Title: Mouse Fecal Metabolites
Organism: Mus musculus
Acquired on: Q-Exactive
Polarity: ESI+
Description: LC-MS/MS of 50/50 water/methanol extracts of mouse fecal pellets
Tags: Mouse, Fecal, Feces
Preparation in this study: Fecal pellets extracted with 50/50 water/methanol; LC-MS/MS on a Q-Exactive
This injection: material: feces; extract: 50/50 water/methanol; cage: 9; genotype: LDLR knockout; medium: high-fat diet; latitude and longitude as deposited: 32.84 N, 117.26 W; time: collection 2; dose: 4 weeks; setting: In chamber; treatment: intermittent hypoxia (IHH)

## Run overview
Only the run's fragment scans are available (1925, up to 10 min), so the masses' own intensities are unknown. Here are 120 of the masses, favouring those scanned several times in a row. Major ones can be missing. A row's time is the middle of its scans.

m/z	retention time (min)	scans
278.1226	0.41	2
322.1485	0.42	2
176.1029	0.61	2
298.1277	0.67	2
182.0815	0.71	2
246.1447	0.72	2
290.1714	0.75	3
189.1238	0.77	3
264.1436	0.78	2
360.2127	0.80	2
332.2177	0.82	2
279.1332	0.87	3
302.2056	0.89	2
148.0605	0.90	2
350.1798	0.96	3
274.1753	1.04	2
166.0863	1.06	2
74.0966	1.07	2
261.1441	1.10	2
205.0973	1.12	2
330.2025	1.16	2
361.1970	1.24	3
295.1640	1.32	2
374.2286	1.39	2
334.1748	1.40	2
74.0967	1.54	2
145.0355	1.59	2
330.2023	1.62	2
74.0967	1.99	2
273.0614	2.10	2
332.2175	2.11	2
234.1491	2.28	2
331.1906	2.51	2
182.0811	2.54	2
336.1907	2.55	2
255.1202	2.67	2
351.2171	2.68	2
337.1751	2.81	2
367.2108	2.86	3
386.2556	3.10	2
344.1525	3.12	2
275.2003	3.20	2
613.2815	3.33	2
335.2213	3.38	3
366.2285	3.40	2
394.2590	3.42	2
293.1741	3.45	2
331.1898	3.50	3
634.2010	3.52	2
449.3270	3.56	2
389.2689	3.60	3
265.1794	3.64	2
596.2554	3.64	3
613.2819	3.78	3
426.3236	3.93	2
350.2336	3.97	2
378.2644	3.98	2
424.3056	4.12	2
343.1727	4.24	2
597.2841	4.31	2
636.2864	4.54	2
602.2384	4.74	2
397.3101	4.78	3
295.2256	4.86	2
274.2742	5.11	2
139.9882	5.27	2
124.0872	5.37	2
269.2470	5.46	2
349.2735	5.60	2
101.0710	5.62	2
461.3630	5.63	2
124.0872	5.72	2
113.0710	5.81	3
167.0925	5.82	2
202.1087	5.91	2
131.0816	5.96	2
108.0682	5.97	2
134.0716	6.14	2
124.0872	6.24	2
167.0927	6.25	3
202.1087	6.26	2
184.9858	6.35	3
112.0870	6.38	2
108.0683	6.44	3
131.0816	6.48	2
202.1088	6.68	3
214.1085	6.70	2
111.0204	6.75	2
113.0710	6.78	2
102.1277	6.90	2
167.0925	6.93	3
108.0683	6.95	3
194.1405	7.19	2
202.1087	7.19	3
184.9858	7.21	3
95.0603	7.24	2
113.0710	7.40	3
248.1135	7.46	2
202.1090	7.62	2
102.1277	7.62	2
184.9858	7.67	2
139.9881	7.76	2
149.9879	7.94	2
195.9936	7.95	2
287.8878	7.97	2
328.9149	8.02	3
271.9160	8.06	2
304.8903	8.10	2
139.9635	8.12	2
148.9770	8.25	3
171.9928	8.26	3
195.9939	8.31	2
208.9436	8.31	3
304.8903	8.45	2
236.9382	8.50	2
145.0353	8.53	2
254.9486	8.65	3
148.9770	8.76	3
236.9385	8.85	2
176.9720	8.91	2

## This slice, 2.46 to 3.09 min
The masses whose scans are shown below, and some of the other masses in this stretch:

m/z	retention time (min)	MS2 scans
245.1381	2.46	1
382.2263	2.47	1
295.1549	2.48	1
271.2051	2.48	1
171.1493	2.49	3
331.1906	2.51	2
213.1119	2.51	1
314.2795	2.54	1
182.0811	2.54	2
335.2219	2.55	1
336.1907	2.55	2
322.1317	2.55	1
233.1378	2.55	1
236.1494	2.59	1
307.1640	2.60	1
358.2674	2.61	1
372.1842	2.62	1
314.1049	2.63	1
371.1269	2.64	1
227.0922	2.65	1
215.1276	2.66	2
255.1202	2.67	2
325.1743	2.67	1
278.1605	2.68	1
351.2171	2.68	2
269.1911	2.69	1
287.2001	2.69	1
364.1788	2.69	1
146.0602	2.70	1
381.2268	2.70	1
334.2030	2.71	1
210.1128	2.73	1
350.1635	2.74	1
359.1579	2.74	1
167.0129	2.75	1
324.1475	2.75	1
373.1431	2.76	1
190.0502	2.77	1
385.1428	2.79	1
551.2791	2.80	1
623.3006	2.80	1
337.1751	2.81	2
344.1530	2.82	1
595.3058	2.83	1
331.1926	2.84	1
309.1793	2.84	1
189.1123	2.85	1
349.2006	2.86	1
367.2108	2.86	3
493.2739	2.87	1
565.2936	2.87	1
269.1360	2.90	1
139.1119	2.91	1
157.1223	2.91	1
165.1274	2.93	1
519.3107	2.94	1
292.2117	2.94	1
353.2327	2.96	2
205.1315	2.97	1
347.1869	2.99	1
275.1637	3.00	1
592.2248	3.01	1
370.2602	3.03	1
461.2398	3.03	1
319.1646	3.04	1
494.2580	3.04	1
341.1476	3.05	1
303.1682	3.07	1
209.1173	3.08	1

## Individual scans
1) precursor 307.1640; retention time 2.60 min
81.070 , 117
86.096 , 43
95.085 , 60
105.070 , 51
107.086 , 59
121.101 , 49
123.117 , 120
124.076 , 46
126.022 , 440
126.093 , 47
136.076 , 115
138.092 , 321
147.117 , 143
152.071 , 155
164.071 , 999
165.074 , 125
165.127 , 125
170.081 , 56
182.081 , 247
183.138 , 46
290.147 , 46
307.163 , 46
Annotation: Best ion formula, uncertain: C14H24N2NaO4+. Another ion of the same compound would help confirm this.
Peak formulas, by exact mass: 81.070 = C6H9+; 86.096 = C5H12N+; 95.085 = C7H11+; 105.070 = C8H9+; 107.086 = C8H11+; 121.101 = C9H13+; 123.117 = C9H15+; 124.076 = C7H10NO+; 136.076 = C8H10NO+; 138.092 = C8H12NO+; 147.117 = C11H15+; 152.071 = C8H10NO2+; 164.071 = C9H10NO2+; 165.127 = C11H17O+; 170.081 = C8H12NO3+; 182.081 = C9H12NO3+; 183.138 = C11H19O2+; 307.163 = C14H24N2NaO4+ precursor

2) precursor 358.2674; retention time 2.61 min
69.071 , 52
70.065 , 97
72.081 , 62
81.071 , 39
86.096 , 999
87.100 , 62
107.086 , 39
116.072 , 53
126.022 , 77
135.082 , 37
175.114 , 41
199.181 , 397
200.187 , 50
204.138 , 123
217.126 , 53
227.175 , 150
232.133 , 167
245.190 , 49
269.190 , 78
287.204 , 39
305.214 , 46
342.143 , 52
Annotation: Likely formula C18H35N3O4 ([M+H]+, ion C18H36N3O4+).
Candidates for C18H35N3O4 [M+H]+, with the chance of each: Leu-leu-leu, CC(C)CC(N)C(=O)NC(CC(C)C)C(=O)NC(CC(C)C)C(=O)O: 0.15; Ile-Ile-Ile, CCC(C)C(N)C(=O)NC(C(=O)NC(C(=O)O)C(C)CC)C(C)CC: 0.04; other: 0.81
Peak formulas, by exact mass: 69.071 = C5H9+; 70.065 = C4H8N+; 72.081 = C4H10N+; 86.096 = C5H12N+; 199.181 = C11H23N2O+; 227.175 = C12H23N2O2+; 245.190 = C17H25O+

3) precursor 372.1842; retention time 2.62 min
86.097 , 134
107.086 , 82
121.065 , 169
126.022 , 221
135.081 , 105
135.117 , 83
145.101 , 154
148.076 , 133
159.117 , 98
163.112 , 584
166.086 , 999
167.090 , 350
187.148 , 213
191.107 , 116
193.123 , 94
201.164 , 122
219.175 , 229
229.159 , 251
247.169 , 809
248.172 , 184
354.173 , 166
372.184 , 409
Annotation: Likely formula C18H29NO5S ([M+H]+, ion C18H30NO5S+).
Peak formulas, by exact mass: 86.097 = C5H12N+; 107.086 = C8H11+; 121.065 = C8H9O+; 126.022 = C2H8NO3S+; 135.081 = C9H11O+; 135.117 = C10H15+; 145.101 = C11H13+; 148.076 = C9H10NO+; 159.117 = C12H15+; 163.112 = C11H15O+; 166.086 = C9H12NO2+; 187.148 = C14H19+; 191.107 = C12H15O2+; 193.123 = C12H17O2+; 201.164 = C15H21+; 219.175 = C15H23O+; 229.159 = C16H21O+; 247.169 = C16H23O2+; 354.173 = C18H28NO4S+ loss of H2O; 372.184 = C18H30NO5S+ precursor

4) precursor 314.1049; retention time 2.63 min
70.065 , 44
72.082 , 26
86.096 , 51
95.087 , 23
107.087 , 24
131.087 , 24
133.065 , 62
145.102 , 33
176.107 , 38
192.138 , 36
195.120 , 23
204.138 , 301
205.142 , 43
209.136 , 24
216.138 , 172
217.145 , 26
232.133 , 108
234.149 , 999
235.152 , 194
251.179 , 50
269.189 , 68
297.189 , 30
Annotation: Mass differences fit SO3 to 234.149. Small ions: 86.096 C5H12N+. Formula candidates: C14H20NO5S+, score 0.35. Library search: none.

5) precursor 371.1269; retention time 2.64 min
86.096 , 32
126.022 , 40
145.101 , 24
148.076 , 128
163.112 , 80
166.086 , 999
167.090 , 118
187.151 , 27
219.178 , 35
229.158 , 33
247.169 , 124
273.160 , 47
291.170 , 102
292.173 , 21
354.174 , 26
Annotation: Mass differences fit SO3 to 291.170. Formula candidates: C16H23N2O6S+, score 0.12. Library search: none.

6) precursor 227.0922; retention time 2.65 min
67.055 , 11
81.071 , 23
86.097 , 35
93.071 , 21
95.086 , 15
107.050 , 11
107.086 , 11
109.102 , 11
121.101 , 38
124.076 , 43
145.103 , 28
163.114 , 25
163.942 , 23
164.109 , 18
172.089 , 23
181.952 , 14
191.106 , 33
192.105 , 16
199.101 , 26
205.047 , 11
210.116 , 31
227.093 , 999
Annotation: Small ions: 121.101 C9H13+, 107.086 C8H11+, 107.050 C7H7O+, 95.086 C7H11+, 93.071 C7H9+, 81.071 C6H9+, 67.055 C5H7+. No formula scored well. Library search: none.

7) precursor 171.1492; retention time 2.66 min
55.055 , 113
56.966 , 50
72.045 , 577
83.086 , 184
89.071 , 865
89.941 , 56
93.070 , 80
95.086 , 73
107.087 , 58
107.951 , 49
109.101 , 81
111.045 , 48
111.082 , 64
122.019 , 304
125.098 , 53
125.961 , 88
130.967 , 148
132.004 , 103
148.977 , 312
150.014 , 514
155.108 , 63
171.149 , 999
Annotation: Tentatively 3-Cyclohexyl-1,1-dimethylurea, CN(C)C(=O)NC1CCCCC1 (C9H18N2O, [M+H]+).
Candidates for C9H18N2O [M+H]+, with the chance of each: 3-Cyclohexyl-1,1-dimethylurea, CN(C)C(=O)NC1CCCCC1: 0.61; other: 0.39
Peak formulas, by exact mass: 55.055 = C4H7+; 72.045 = C3H6NO+ loss of C6H13N; 83.086 = C6H11+ loss of C3H8N2O; 89.071 = C3H9N2O+ loss of C6H10; 93.070 = C7H9+; 95.086 = C7H11+ loss of C2H8N2O; 107.087 = C8H11+; 109.101 = C8H13+ loss of CH6N2O; 171.149 = C9H19N2O+ precursor

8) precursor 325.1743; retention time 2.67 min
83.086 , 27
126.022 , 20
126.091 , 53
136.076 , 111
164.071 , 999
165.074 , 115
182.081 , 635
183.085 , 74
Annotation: Formula candidates: C16H25N2O5+, score 0.14. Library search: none.

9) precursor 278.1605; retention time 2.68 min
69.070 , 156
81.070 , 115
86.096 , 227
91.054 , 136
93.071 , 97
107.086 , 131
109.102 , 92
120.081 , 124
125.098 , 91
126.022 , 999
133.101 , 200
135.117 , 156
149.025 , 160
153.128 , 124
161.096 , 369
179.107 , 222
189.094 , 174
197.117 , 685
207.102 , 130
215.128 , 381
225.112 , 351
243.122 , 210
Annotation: Composition C12H24NO6+; not identified further.
Peak formulas, by exact mass: 69.070 = C5H9+; 81.070 = C6H9+; 91.054 = C7H7+; 93.071 = C7H9+; 107.086 = C8H11+; 133.101 = C10H13+; 135.117 = C10H15+; 153.128 = C10H17O+; 161.096 = C11H13O+; 179.107 = C11H15O2+; 197.117 = C11H17O3+; 207.102 = C12H15O3+; 215.128 = C11H19O4+ loss of CH5NO2; 225.112 = C12H17O4+ loss of 2 H2O + NH3; 243.122 = C12H19O5+ loss of H2O + NH3

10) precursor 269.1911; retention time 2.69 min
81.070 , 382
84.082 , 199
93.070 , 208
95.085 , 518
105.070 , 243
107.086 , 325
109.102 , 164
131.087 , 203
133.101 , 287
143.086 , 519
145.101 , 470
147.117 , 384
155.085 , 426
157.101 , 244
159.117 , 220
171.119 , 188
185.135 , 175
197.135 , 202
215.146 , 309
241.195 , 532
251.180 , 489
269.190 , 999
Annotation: Mass differences fit H2O to 251.180. Small ions: 159.117 C12H15+, 157.101 C12H13+, 155.085 C12H11+, 147.117 C11H15+, 145.101 C11H13+, 143.086 C11H11+, 133.101 C10H13+, 109.102 C8H13+, 107.086 C8H11+, 105.070 C8H9+, 95.085 C7H11+, 93.070 C7H9+, 81.070 C6H9+. No formula scored well. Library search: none.

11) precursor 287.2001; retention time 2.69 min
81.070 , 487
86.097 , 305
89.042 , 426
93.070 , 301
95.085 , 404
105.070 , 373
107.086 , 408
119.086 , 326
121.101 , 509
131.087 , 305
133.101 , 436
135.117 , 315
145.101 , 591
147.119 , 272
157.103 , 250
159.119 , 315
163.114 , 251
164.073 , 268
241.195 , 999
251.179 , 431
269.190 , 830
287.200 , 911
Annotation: Mass differences fit H2O to 269.190, 2 H2O to 251.179, CH2O2 to 241.195. Small ions: 145.101 C11H13+, 135.117 C10H15+, 133.101 C10H13+, 121.101 C9H13+, 119.086 C9H11+, 107.086 C8H11+, 105.070 C8H9+, 95.085 C7H11+, 93.070 C7H9+, 86.097 C5H12N+, 81.070 C6H9+. Often a marker: 86.097 (leucine or isoleucine immonium); isomers are possible. No formula scored well. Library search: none.

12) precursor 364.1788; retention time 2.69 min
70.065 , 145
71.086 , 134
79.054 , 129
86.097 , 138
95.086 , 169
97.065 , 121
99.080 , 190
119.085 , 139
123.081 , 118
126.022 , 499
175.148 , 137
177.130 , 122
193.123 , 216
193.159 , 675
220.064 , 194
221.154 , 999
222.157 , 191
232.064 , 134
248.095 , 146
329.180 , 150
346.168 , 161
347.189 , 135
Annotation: A weak lead: FA 14:2;O2 amide of taurine, C16H29NO6S, [M+H]+. This scan alone may not settle the call.
Peak formulas, by exact mass: 70.065 = C4H8N+; 71.086 = C5H11+; 79.054 = C6H7+; 86.097 = C5H12N+; 95.086 = C7H11+; 97.065 = C6H9O+; 99.080 = C6H11O+; 119.085 = C9H11+; 123.081 = C8H11O+; 126.022 = C2H8NO3S+; 175.148 = C13H19+; 177.130 = C9H21OS+; 193.123 = C12H17O2+; 193.159 = C13H21O+; 220.064 = C8H14NO4S+; 221.154 = C14H21O2+; 232.064 = C9H14NO4S+; 248.095 = C10H18NO4S+; 346.168 = C16H28NO5S+ loss of H2O

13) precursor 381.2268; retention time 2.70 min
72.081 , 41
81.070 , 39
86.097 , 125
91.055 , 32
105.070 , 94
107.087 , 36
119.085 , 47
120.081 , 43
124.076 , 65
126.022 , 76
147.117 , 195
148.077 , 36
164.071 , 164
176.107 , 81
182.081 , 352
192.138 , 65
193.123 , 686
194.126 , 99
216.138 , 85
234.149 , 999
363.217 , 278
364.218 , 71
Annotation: Mass differences fit H2O to 363.217. Small ions: 147.117 C11H15+, 124.076 C7H10NO+, 105.070 C8H9+, 86.097 C5H12N+. No formula scored well. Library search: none.

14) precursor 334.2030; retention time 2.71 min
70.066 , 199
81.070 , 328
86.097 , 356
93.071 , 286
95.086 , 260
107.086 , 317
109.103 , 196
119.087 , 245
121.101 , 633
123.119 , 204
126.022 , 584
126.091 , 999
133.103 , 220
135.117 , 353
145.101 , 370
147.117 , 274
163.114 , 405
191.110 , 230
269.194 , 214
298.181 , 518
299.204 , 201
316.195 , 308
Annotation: Small ions: 147.117 C11H15+, 145.101 C11H13+, 135.117 C10H15+, 121.101 C9H13+, 107.086 C8H11+, 95.086 C7H11+, 93.071 C7H9+, 86.097 C5H12N+, 81.070 C6H9+, 70.066 C4H8N+. Often a marker: 86.097 (leucine or isoleucine immonium), 70.066 (proline immonium); isomers are possible. Formula candidates: C16H32NO4S+, score 0.10. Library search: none.

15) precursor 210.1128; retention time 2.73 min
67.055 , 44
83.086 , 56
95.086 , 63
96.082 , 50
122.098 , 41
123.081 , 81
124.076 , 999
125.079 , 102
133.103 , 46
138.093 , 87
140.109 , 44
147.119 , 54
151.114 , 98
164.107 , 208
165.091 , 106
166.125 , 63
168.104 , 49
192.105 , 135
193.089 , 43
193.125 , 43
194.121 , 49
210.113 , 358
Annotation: Composition C11H16NO3+; not identified further. This scan alone may not settle the call.
Peak formulas, by exact mass: 67.055 = C5H7+; 83.086 = C6H11+; 95.086 = C7H11+; 96.082 = C6H10N+; 123.081 = C8H11O+ loss of C3H5NO2; 124.076 = C7H10NO+ loss of C4H6O2; 164.107 = C10H14NO+ loss of CH2O2; 165.091 = C10H13O2+ loss of CH3NO; 210.113 = C11H16NO3+ precursor

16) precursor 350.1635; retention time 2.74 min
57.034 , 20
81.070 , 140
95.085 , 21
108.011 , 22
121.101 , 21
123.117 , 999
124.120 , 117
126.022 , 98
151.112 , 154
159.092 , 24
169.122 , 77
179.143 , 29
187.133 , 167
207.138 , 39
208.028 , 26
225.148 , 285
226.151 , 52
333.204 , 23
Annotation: Small ions: 123.117 C9H15+, 81.070 C6H9+. Formula candidates: C15H28NO6S+, score 0.37. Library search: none.

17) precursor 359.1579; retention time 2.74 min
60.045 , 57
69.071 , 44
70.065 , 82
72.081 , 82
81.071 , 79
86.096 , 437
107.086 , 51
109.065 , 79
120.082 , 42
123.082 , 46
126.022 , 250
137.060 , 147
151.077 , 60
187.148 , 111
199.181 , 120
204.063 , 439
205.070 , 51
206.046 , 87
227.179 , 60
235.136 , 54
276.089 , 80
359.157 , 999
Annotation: Likely formula C17H24N2O5 ([M+Na]+, ion C17H24N2NaO5+). This scan alone may not settle the call.
Peak formulas, by exact mass: 60.045 = C2H6NO+; 69.071 = C5H9+; 70.065 = C4H8N+; 72.081 = C4H10N+; 81.071 = C6H9+; 86.096 = C5H12N+; 107.086 = C8H11+; 109.065 = C7H9O+; 137.060 = C8H9O2+; 187.148 = C14H19+; 204.063 = C9H11NNaO3+; 205.070 = C9H12NNaO3+•; 206.046 = C10H8NO4+; 359.157 = C17H24N2NaO5+ precursor

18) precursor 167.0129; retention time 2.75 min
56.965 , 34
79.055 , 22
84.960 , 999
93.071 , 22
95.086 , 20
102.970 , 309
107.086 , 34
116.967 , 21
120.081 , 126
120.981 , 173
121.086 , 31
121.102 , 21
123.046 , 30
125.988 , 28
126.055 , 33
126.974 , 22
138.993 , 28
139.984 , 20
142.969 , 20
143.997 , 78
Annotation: Probably not a sample metabolite as such: calcium adduct ion, CaC5H7N2O2+. This scan alone may not settle the call.

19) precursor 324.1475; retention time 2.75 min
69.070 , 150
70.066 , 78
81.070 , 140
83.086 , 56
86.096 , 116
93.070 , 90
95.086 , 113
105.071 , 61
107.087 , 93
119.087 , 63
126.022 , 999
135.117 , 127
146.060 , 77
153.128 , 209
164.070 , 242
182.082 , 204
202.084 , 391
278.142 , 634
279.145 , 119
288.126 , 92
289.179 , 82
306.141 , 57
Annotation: Likely formula C13H25NO6S ([M+H]+, ion C13H26NO6S+).
Candidates for C13H25NO6S [M+H]+, with the chance of each: O=C(O)CCCCCCCCCC(=O)NCCS(=O)(=O)O (in silico): 0.14; other: 0.86
Peak formulas, by exact mass: 69.070 = C5H9+; 70.066 = C4H8N+; 81.070 = C6H9+; 83.086 = C6H11+; 86.096 = C5H12N+; 93.070 = C7H9+; 95.086 = C7H11+; 126.022 = C2H8NO3S+; 135.117 = C10H15+; 146.060 = C9H8NO+; 153.128 = C10H17O+; 164.070 = C9H10NO2+; 278.142 = C12H24NO4S+ loss of CH2O2; 288.126 = C13H22NO4S+ loss of 2 H2O

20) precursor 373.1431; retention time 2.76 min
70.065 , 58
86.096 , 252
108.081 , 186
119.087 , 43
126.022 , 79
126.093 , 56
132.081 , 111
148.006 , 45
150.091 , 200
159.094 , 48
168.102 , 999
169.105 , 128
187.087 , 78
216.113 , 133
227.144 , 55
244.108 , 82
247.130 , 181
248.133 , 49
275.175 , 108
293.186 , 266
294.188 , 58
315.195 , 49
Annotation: Mass differences fit SO3 to 293.186. Small ions: 132.081 C9H10N+, 108.081 C7H10N+, 86.096 C5H12N+, 70.065 C4H8N+. Often a marker: 86.096 (leucine or isoleucine immonium); isomers are possible. Formula candidates: C16H25N2O6S+, score 0.11. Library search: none.

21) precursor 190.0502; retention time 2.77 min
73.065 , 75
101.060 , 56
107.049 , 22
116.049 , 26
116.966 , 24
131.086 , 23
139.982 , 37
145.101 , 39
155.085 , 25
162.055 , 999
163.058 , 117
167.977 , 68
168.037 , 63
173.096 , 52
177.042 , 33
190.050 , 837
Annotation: Tentatively Kynurenic acid, O=C(O)c1cc(=O)c2ccccc2[nH]1 (C10H7NO3, [M+H]+).
Candidates for C10H7NO3 [M+H]+, with the chance of each: Kynurenic acid, O=C(O)c1cc(=O)c2ccccc2[nH]1: 0.52; 8-hydroxy-2-quinolinecarboxylic acid, O=C(O)c1ccc2cccc(O)c2n1: 0.05; other: 0.43
Peak formulas, by exact mass: 162.055 = C9H8NO2+ loss of CO; 190.050 = C10H8NO3+ precursor

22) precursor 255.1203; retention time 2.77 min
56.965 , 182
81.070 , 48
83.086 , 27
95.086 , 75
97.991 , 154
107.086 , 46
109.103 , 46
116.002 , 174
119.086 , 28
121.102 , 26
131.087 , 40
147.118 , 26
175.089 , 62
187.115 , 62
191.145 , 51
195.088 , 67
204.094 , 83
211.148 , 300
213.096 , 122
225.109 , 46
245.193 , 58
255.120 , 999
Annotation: Best ion formula, uncertain: C11H20NaO5+. Another ion of the same compound would help confirm this.

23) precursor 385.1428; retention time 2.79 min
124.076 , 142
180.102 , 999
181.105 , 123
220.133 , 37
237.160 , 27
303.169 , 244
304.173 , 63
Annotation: Formula candidates: C17H25N2O6S+, score 0.22. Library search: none.

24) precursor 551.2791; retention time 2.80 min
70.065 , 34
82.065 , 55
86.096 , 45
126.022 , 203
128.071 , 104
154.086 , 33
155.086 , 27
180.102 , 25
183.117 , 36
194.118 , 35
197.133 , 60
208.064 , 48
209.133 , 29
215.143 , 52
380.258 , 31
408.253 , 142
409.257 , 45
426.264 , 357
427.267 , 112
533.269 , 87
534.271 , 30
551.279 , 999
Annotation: Mass differences fit H2O to 533.269. Small ions: 155.086 C12H11+, 86.096 C5H12N+, 82.065 C5H8N+, 70.065 C4H8N+. Formula candidates: C28H43N2O7S+, score 0.37. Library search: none.

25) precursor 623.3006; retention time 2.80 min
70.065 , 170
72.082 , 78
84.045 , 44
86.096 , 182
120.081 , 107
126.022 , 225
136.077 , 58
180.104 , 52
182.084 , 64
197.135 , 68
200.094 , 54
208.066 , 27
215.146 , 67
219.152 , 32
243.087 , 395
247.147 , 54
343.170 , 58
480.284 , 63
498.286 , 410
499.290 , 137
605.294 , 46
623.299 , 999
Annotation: Small ions: 120.081 C8H10N+, 86.096 C5H12N+, 84.045 C4H6NO+, 72.082 C4H10N+, 70.065 C4H8N+. Often a marker: 120.081 (phenylalanine immonium), 86.096 (leucine or isoleucine immonium), 70.065 (proline immonium); isomers are possible. No formula scored well. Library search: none.

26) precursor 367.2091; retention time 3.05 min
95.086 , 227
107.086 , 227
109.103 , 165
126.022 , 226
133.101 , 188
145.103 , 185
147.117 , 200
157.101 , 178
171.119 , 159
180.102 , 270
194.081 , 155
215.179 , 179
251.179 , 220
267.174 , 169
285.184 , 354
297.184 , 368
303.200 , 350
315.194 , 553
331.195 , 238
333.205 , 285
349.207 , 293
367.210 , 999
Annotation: Likely formula C20H30O6 ([M+H]+, ion C20H31O6+).

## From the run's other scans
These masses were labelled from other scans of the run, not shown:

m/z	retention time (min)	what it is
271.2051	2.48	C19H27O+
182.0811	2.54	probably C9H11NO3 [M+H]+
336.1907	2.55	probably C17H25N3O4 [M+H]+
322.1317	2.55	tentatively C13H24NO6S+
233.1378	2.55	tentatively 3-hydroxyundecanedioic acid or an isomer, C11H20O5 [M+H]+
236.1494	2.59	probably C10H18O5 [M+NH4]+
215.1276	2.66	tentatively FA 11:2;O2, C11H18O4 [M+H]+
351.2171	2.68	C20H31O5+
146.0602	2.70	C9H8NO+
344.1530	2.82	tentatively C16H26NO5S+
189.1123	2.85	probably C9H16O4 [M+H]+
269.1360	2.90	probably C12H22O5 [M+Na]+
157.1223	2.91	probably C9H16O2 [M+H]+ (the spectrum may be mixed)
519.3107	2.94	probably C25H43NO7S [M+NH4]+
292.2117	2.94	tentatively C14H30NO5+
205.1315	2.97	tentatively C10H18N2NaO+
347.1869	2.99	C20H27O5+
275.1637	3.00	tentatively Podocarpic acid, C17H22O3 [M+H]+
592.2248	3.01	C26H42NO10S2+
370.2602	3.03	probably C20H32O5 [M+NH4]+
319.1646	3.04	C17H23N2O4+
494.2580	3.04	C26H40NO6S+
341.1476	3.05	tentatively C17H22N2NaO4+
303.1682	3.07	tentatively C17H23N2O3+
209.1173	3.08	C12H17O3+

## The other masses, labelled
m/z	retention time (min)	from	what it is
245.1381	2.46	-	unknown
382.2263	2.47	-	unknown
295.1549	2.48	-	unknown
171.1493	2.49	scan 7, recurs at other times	tentatively 3-Cyclohexyl-1,1-dimethylurea, C9H18N2O [M+H]+ (perhaps background, or a peak's tail)
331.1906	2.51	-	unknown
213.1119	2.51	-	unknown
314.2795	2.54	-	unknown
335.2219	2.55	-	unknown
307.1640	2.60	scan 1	tentatively C14H24N2NaO4+
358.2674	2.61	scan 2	probably C18H35N3O4 [M+H]+
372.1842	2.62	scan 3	probably C18H29NO5S [M+H]+
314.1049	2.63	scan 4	unknown
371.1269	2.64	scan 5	unknown
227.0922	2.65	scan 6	unknown
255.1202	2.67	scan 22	tentatively C11H20NaO5+
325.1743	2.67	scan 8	unknown
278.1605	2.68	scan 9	C12H24NO6+
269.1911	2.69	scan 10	unknown
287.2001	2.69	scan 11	unknown
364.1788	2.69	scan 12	tentatively FA 14:2;O2 amide of taurine, C16H29NO6S [M+H]+
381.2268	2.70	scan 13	unknown
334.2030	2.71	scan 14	unknown
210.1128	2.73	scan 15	probably C11H16NO3+
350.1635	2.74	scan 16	unknown
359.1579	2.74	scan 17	probably C17H24N2O5 [M+Na]+
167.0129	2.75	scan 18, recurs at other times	probably a calcium adduct ion (perhaps background, or a peak's tail)
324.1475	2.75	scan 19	probably C13H25NO6S [M+H]+
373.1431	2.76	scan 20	unknown
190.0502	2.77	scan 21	tentatively Kynurenic acid, C10H7NO3 [M+H]+
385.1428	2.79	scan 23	unknown
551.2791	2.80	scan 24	unknown
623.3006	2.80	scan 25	unknown
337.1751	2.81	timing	probably [M+H]+ of the molecule that gives 359.1579 (C17H24N2O5)
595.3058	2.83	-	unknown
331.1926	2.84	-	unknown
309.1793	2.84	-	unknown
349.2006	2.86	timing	probably [M+H-H2O]+ of the molecule that gives 367.2108 (C20H30O6)
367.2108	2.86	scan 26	probably C20H30O6 [M+H]+
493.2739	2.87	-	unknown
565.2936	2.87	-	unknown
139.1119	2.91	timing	probably [M+H-H2O]+ of the molecule that gives 157.1223 (C9H16O2)
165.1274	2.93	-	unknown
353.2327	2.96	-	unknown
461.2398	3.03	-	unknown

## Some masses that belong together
- At 2.74 min, 2 masses probably come from one molecule, C17H24N2O5: 359.1579 [M+Na]+ and 337.1751 [M+H]+.
- At 2.86 min, 2 masses probably come from one molecule, C20H30O6: 367.2108 [M+H]+ and 349.2006 [M+H-H2O]+.
- At 2.91 min, 2 masses probably come from one molecule, C9H16O2: 157.1223 [M+H]+ and 139.1119 [M+H-H2O]+.